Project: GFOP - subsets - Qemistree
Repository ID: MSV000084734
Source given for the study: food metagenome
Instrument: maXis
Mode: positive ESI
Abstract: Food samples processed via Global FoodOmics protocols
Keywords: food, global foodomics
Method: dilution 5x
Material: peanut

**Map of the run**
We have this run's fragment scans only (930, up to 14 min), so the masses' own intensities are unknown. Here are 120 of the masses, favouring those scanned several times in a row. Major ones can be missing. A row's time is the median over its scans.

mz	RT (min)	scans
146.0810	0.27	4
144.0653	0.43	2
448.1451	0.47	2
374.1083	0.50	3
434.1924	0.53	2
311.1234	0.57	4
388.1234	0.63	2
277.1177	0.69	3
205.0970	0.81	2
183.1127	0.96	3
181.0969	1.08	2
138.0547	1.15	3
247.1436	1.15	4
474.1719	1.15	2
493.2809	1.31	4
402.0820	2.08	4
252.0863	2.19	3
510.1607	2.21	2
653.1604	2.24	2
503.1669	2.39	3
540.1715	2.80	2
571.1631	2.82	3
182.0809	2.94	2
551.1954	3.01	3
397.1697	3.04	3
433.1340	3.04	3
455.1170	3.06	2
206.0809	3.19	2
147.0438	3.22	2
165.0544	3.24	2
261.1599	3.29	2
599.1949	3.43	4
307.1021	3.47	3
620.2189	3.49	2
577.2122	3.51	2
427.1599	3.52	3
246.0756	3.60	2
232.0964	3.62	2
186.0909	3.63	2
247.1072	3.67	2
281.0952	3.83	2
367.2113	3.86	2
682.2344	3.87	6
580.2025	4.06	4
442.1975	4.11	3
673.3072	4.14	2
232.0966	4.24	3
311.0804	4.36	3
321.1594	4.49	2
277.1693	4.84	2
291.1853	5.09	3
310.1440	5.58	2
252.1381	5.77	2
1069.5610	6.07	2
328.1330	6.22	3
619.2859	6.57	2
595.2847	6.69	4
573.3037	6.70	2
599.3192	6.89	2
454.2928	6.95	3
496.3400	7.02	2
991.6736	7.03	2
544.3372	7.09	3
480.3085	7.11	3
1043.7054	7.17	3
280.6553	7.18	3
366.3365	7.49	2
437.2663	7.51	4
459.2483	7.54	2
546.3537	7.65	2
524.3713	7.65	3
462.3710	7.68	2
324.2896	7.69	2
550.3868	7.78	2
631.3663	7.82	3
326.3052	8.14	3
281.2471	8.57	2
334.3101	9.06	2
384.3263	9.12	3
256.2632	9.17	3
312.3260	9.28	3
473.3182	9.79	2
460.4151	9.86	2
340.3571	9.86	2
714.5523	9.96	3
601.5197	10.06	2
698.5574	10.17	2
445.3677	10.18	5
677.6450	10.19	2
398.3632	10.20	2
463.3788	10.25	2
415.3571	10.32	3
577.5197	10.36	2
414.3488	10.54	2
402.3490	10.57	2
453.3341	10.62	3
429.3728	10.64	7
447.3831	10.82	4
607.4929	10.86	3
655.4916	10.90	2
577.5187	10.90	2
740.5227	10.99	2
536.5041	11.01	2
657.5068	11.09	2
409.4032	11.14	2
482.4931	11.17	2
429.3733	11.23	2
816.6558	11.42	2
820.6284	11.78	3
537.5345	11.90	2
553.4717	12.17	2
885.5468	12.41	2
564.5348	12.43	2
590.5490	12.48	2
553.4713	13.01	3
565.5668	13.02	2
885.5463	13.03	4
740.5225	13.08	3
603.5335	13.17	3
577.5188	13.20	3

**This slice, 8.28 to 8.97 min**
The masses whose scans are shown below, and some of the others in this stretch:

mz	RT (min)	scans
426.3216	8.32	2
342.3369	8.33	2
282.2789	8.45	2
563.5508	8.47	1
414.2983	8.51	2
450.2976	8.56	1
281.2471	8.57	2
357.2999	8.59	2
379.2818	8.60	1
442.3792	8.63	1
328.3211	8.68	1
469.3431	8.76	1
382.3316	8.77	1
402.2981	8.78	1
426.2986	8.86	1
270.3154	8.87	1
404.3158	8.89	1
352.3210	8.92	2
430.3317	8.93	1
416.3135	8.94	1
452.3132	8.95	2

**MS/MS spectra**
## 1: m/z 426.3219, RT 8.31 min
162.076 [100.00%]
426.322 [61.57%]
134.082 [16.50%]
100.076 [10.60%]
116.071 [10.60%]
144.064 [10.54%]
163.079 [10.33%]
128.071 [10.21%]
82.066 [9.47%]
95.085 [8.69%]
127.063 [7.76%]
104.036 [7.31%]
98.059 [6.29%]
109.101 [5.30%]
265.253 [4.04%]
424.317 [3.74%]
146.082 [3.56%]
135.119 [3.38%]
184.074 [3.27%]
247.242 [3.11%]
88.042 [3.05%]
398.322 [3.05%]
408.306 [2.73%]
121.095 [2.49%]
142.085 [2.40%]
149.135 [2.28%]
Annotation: Tentative composition C24H44NO5+. Estimated probability 0.76.
Annotated peaks:
265.253 C18H33O+
162.076 C6H12NO4+
134.082 C5H12NO3+
128.071 C6H10NO2+
116.071 C5H10NO2+
109.101 C8H13+
100.076 C5H10NO+
98.059 C5H8NO+
95.085 C7H11+

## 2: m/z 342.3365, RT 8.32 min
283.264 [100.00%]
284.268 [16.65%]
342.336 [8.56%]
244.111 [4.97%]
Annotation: Ion formula C21H44NO2+; adduct and structure open. Estimated probability 0.99. Class: Organonitrogen compounds.
Annotated peaks:
342.336 precursor
283.264 C18H35O2+ (C3H9N lost)

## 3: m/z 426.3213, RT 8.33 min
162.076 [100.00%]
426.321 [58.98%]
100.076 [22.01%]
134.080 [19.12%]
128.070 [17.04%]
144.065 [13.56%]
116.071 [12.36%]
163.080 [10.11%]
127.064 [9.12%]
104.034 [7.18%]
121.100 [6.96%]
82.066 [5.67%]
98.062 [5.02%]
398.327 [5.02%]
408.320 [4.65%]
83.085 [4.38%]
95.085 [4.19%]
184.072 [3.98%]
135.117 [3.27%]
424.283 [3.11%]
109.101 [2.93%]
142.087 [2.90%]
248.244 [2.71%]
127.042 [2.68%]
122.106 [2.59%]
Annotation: Tentative composition C24H44NO5+. Estimated probability 0.76.
Annotated peaks:
426.321 precursor
398.327 C23H44NO4+ (CO lost)
162.076 C6H12NO4+
144.065 C6H10NO3+
134.080 C5H12NO3+
128.070 C6H10NO2+
116.071 C5H10NO2+
104.034 C3H6NO3+
100.076 C5H10NO+
95.085 C7H11+
83.085 C6H11+
82.066 C5H8N+

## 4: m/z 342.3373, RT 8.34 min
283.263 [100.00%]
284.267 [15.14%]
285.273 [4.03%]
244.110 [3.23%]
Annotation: [M]+ of C21H44NO2; a weak lead is hexadecanoylcholine, CCCCCCCCCCCCCCCC(=O)OCC[N+](C)(C)C or something close to it. Estimated probability 0.52.
Annotated peaks:
283.263 C18H35O2+ (C3H9N lost)
Possible structures for C21H44NO2 [M]+ (probability):
hexadecanoylcholine, CCCCCCCCCCCCCCCC(=O)OCC[N+](C)(C)C: 0.43
not listed: 0.57

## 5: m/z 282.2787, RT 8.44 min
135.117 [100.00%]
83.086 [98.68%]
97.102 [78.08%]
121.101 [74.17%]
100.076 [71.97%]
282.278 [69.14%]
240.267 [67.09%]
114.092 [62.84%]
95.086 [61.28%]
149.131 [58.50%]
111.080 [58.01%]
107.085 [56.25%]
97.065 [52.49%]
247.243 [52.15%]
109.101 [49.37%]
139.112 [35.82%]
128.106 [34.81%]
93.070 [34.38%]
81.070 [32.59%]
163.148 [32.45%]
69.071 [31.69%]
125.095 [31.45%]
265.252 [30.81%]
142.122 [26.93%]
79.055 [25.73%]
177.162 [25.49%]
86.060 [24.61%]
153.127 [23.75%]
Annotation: Tentatively the lipid FA 18:1 amide (C18H35NO, [M+H]+). Estimated probability 0.51.
Annotated peaks:
282.278 precursor
265.252 C18H33O+ (NH3 lost)
247.243 C18H31+ (H2O + NH3 lost)
153.127 C10H17O+
142.122 C8H16NO+
139.112 C9H15O+
135.117 C10H15+
125.095 C8H13O+
121.101 C9H13+
114.092 C6H12NO+
111.080 C7H11O+
109.101 C8H13+
107.085 C8H11+
100.076 C5H10NO+
97.102 C7H13+
97.065 C6H9O+
95.086 C7H11+
93.070 C7H9+
86.060 C4H8NO+
83.086 C6H11+
81.070 C6H9+
79.055 C6H7+

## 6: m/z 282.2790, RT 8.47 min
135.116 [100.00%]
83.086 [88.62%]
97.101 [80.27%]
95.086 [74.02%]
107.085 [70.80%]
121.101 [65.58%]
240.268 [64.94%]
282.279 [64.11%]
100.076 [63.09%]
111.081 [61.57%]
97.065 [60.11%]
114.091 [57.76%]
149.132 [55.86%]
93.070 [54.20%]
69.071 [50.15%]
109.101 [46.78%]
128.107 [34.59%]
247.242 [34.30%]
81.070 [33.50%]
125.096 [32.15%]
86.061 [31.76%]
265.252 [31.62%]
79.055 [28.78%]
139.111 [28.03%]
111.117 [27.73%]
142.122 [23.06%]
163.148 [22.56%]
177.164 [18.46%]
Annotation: Ion formula C18H36NO+; adduct and structure open. Estimated probability 1.00. Class: Fatty Acyls.
Annotated peaks:
282.279 precursor
265.252 C18H33O+ (NH3 lost)
247.242 C18H31+ (H2O + NH3 lost)
240.268 C16H34N+ (C2H2O lost)
149.132 C11H17+
142.122 C8H16NO+
139.111 C9H15O+
135.116 C10H15+
128.107 C7H14NO+
125.096 C8H13O+
121.101 C9H13+
114.091 C6H12NO+
111.117 C8H15+
111.081 C7H11O+
109.101 C8H13+
107.085 C8H11+
100.076 C5H10NO+
97.101 C7H13+
97.065 C6H9O+
95.086 C7H11+
93.070 C7H9+
86.061 C4H8NO+
83.086 C6H11+
81.070 C6H9+
79.055 C6H7+

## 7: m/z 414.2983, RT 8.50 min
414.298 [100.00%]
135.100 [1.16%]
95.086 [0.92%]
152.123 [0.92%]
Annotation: Ion formula C24H41NNaO3+; adduct and structure open. This ion alone may not settle the call.

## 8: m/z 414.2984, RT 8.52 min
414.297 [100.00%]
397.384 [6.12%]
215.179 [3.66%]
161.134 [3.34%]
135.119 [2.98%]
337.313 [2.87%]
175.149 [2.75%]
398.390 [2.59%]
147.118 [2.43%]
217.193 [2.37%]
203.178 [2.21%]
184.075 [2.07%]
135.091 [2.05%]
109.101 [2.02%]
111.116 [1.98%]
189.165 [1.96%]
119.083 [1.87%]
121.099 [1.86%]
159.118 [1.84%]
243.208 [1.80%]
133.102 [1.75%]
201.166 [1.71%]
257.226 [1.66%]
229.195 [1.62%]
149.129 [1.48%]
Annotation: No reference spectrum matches. No confident formula. By mass alone: 149.129 C6H17N2O2+, 109.101 C8H13+.

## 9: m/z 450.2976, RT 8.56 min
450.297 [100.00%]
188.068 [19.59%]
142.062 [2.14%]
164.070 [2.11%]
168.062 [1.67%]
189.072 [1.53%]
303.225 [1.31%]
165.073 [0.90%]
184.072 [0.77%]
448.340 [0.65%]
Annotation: Tentatively the lipid FA 18:2 amide of phenylalanine (C27H41NO3, [M+Na]+). This ion alone may not settle the call. Estimated probability 0.60.
Annotated peaks:
450.297 precursor
188.068 C9H11NNaO2+
164.070 C9H10NO2+
142.062 C8H9NNa+

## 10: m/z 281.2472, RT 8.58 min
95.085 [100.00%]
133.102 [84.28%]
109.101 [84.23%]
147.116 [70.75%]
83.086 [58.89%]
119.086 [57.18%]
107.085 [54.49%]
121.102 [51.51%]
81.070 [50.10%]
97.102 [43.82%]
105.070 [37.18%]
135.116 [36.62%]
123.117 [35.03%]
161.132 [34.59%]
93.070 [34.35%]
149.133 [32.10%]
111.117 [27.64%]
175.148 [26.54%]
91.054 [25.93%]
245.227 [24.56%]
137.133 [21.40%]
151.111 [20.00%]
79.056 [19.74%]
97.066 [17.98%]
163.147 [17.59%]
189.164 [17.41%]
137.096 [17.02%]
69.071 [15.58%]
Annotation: Ion formula C18H33O2+; adduct and structure open. Estimated probability 1.00.
Annotated peaks:
245.227 C18H29+ (2 H2O lost)
151.111 C10H15O+
149.133 C11H17+
147.116 C11H15+
137.133 C10H17+
137.096 C9H13O+
135.116 C10H15+
133.102 C10H13+
123.117 C9H15+
121.102 C9H13+
119.086 C9H11+
111.117 C8H15+
109.101 C8H13+
107.085 C8H11+
105.070 C8H9+
97.102 C7H13+
97.066 C6H9O+
95.085 C7H11+
93.070 C7H9+
91.054 C7H7+
83.086 C6H11+
81.070 C6H9+

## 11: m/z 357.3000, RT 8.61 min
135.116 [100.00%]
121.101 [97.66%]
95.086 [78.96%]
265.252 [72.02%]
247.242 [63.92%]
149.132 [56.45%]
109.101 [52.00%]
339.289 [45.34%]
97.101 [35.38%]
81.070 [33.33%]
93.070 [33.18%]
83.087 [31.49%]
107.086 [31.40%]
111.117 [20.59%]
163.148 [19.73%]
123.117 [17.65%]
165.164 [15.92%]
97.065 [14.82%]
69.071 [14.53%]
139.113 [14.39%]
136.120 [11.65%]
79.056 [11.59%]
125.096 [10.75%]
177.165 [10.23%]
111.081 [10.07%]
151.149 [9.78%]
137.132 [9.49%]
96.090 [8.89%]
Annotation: Lipid MG 18:1 (C21H40O4, [M+H]+), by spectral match.
Annotated peaks:
339.289 C21H39O3+ (H2O lost)
265.252 C18H33O+ (C3H8O3 lost)
247.242 C18H31+
165.164 C12H21+
163.148 C12H19+
151.149 C11H19+
149.132 C11H17+
137.132 C10H17+
135.116 C10H15+
125.096 C8H13O+
123.117 C9H15+
121.101 C9H13+
111.117 C8H15+
111.081 C7H11O+
109.101 C8H13+
107.086 C8H11+
97.101 C7H13+
97.065 C6H9O+
95.086 C7H11+
93.070 C7H9+
81.070 C6H9+

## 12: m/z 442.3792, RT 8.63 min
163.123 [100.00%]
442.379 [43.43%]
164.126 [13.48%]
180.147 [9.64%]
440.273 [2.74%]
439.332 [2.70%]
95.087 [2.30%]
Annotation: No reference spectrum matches. Formula candidates: C28H48N3O+, score 0.73. The first would be C28H47N3O as [M+H]+. By mass alone: 163.123 C10H15N2+.

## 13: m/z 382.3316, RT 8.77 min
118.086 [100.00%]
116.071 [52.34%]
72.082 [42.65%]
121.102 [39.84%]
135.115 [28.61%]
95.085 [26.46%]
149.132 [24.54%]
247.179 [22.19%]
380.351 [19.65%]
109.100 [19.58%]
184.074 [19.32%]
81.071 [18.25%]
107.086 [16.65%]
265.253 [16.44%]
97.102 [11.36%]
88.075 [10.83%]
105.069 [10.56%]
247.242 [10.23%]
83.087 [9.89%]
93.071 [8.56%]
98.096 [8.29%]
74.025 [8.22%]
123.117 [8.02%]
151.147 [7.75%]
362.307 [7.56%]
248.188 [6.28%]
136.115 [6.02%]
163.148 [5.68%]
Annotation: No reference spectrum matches. No confident formula. By mass alone: 163.148 C12H19+, 123.117 C9H15+, 118.086 C5H12NO2+, 116.071 C5H10NO2+, 107.086 C8H11+, 98.096 C6H12N+, 95.085 C7H11+.

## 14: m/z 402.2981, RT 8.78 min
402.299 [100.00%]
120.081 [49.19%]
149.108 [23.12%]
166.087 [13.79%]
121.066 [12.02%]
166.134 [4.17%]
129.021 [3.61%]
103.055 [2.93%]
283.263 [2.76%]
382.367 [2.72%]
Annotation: Tentatively the lipid FA 16:1 amide of phenylalanine (C25H39NO3, [M+H]+). Estimated probability 0.69.
Annotated peaks:
402.299 precursor
283.263 C18H35O2+
166.087 C9H12NO2+
120.081 C8H10N+
103.055 C8H7+

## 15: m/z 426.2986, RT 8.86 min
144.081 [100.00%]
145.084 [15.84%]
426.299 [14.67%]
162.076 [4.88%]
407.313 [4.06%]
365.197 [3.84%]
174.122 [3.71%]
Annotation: [M+Na]+ of C25H41NO3; probably Phe-C16:0, CCCCCCCCCCCCCCCC(=O)NC(Cc1ccccc1)C(=O)O or a near isomer. This ion alone may not settle the call. Estimated probability 0.71.
Annotated peaks:
426.299 precursor
144.081 C10H10N+

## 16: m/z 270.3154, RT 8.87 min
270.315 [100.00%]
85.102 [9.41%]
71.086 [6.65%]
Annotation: Ion formula C18H40N+; adduct and structure open. Estimated probability 1.00.
Annotated peaks:
270.315 precursor
85.102 C6H13+
71.086 C5H11+

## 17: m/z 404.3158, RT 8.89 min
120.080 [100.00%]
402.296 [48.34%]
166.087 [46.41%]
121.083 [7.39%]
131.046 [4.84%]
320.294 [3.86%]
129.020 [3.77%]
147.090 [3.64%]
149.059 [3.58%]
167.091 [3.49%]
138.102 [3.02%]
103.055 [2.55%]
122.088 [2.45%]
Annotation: Elutes with scan 15, and the two masses fit one molecule, C25H41NO3, as [M+Na]+ there and [M+H]+ here. The ion is then C25H42NO3+.
Annotated peaks:
166.087 C9H12NO2+
120.080 C8H10N+
Possible structures for C25H41NO3 [M+H]+ (probability):
Phe-C16:0, CCCCCCCCCCCCCCCC(=O)NC(Cc1ccccc1)C(=O)O: 0.21
not listed: 0.79

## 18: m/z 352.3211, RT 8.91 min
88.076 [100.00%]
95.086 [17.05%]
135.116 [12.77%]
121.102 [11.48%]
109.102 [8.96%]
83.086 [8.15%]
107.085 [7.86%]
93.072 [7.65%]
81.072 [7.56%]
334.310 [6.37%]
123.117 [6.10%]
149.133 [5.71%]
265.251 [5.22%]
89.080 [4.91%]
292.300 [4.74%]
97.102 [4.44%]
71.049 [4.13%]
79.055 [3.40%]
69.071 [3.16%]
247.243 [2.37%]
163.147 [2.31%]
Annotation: Level 3: related to FA 18:1 amide of threonine, with -O2 (-31.9898 Da). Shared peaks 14, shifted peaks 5. So [M+H]+ of C22H41NO2. Most simply two oxygens fewer, position undetermined. The link is tentative.
Annotated peaks:
334.310 C22H40NO+ (H2O lost)
265.251 C18H33O+ (C4H9NO lost)
163.147 C12H19+
149.133 C11H17+
135.116 C10H15+
123.117 C9H15+
121.102 C9H13+
109.102 C8H13+
107.085 C8H11+
97.102 C7H13+
95.086 C7H11+
88.076 C4H10NO+
83.086 C6H11+
79.055 C6H7+

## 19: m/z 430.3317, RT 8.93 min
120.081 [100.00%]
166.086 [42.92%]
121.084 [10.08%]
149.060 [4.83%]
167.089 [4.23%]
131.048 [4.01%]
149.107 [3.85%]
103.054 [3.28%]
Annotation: Ion formula C27H44NO3+; adduct and structure open. Estimated probability 1.00.
Annotated peaks:
166.086 C9H12NO2+
149.060 C9H9O2+
131.048 C9H7O+
120.081 C8H10N+

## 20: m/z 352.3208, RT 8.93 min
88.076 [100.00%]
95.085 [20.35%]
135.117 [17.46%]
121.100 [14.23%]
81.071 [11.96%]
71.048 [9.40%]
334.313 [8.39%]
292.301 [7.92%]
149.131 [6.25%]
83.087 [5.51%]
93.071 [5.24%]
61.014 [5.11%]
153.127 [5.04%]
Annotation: Likely formula C22H41NO2 ([M+H]+, ion C22H42NO2+). Estimated probability 0.87.
Annotated peaks:
292.301 C20H38N+ (C2H4O2 lost)
153.127 C10H17O+
135.117 C10H15+
121.100 C9H13+
95.085 C7H11+
88.076 C4H10NO+
71.048 C4H7O+
Possible structures for C22H41NO2 [M+H]+ (probability):
1-morpholin-4-yloctadec-9-en-1-one, CCCCCCCCC=CCCCCCCCC(=O)N1CCOCC1: 0.45
not listed: 0.55

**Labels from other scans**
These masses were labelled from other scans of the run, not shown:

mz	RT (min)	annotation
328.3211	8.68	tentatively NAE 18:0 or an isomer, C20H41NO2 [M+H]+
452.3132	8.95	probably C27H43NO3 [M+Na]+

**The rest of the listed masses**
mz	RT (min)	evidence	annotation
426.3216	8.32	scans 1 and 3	tentatively C24H44NO5+
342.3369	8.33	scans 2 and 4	tentatively hexadecanoylcholine or an isomer, C21H44NO2 [M]+
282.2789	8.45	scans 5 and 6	tentatively FA 18:1 amide, C18H35NO [M+H]+, usually a lab contaminant
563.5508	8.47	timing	probably [2M+H]+ of the molecule that gives 282.2789 (tentatively FA 18:1 amide), usually a lab contaminant
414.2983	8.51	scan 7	probably C24H41NNaO3+
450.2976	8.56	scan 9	tentatively FA 18:2 amide of phenylalanine, C27H41NO3 [M+Na]+
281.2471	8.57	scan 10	C18H33O2+
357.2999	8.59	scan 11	putatively MG 18:1, C21H40O4 [M+H]+
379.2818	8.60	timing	probably [M+Na]+ of the molecule that gives 357.2999 (putatively MG 18:1)
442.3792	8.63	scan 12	unlabelled
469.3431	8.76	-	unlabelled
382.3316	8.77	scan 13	unlabelled
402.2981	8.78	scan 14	tentatively FA 16:1 amide of phenylalanine, C25H39NO3 [M+H]+
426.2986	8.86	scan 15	likely Phe-C16:0 or an isomer, C25H41NO3 [M+Na]+
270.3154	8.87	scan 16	C18H40N+
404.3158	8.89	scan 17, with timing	probably [M+H]+ of the molecule that gives 426.2986 (likely Phe-C16:0 or an isomer)
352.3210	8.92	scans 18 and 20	probably C22H41NO2 [M+H]+
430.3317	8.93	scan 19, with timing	probably [M+H]+ of the molecule that gives 452.3132 (C27H43NO3)
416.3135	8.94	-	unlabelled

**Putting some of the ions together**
- At 8.45 min, 2 masses probably come from one molecule, tentatively FA 18:1 amide (C18H35NO), usually a lab contaminant: 282.2789 [M+H]+ and 563.5508 [2M+H]+.
- At 8.59 min, 2 masses probably come from one molecule, putatively MG 18:1 (C21H40O4): 357.2999 [M+H]+ and 379.2818 [M+Na]+.
- At 8.86 min, 2 masses probably come from one molecule, likely Phe-C16:0 or an isomer (C25H41NO3): 426.2986 [M+Na]+ and 404.3158 [M+H]+.
- At 8.95 min, 2 masses probably come from one molecule, C27H43NO3: 452.3132 [M+Na]+ and 430.3317 [M+H]+.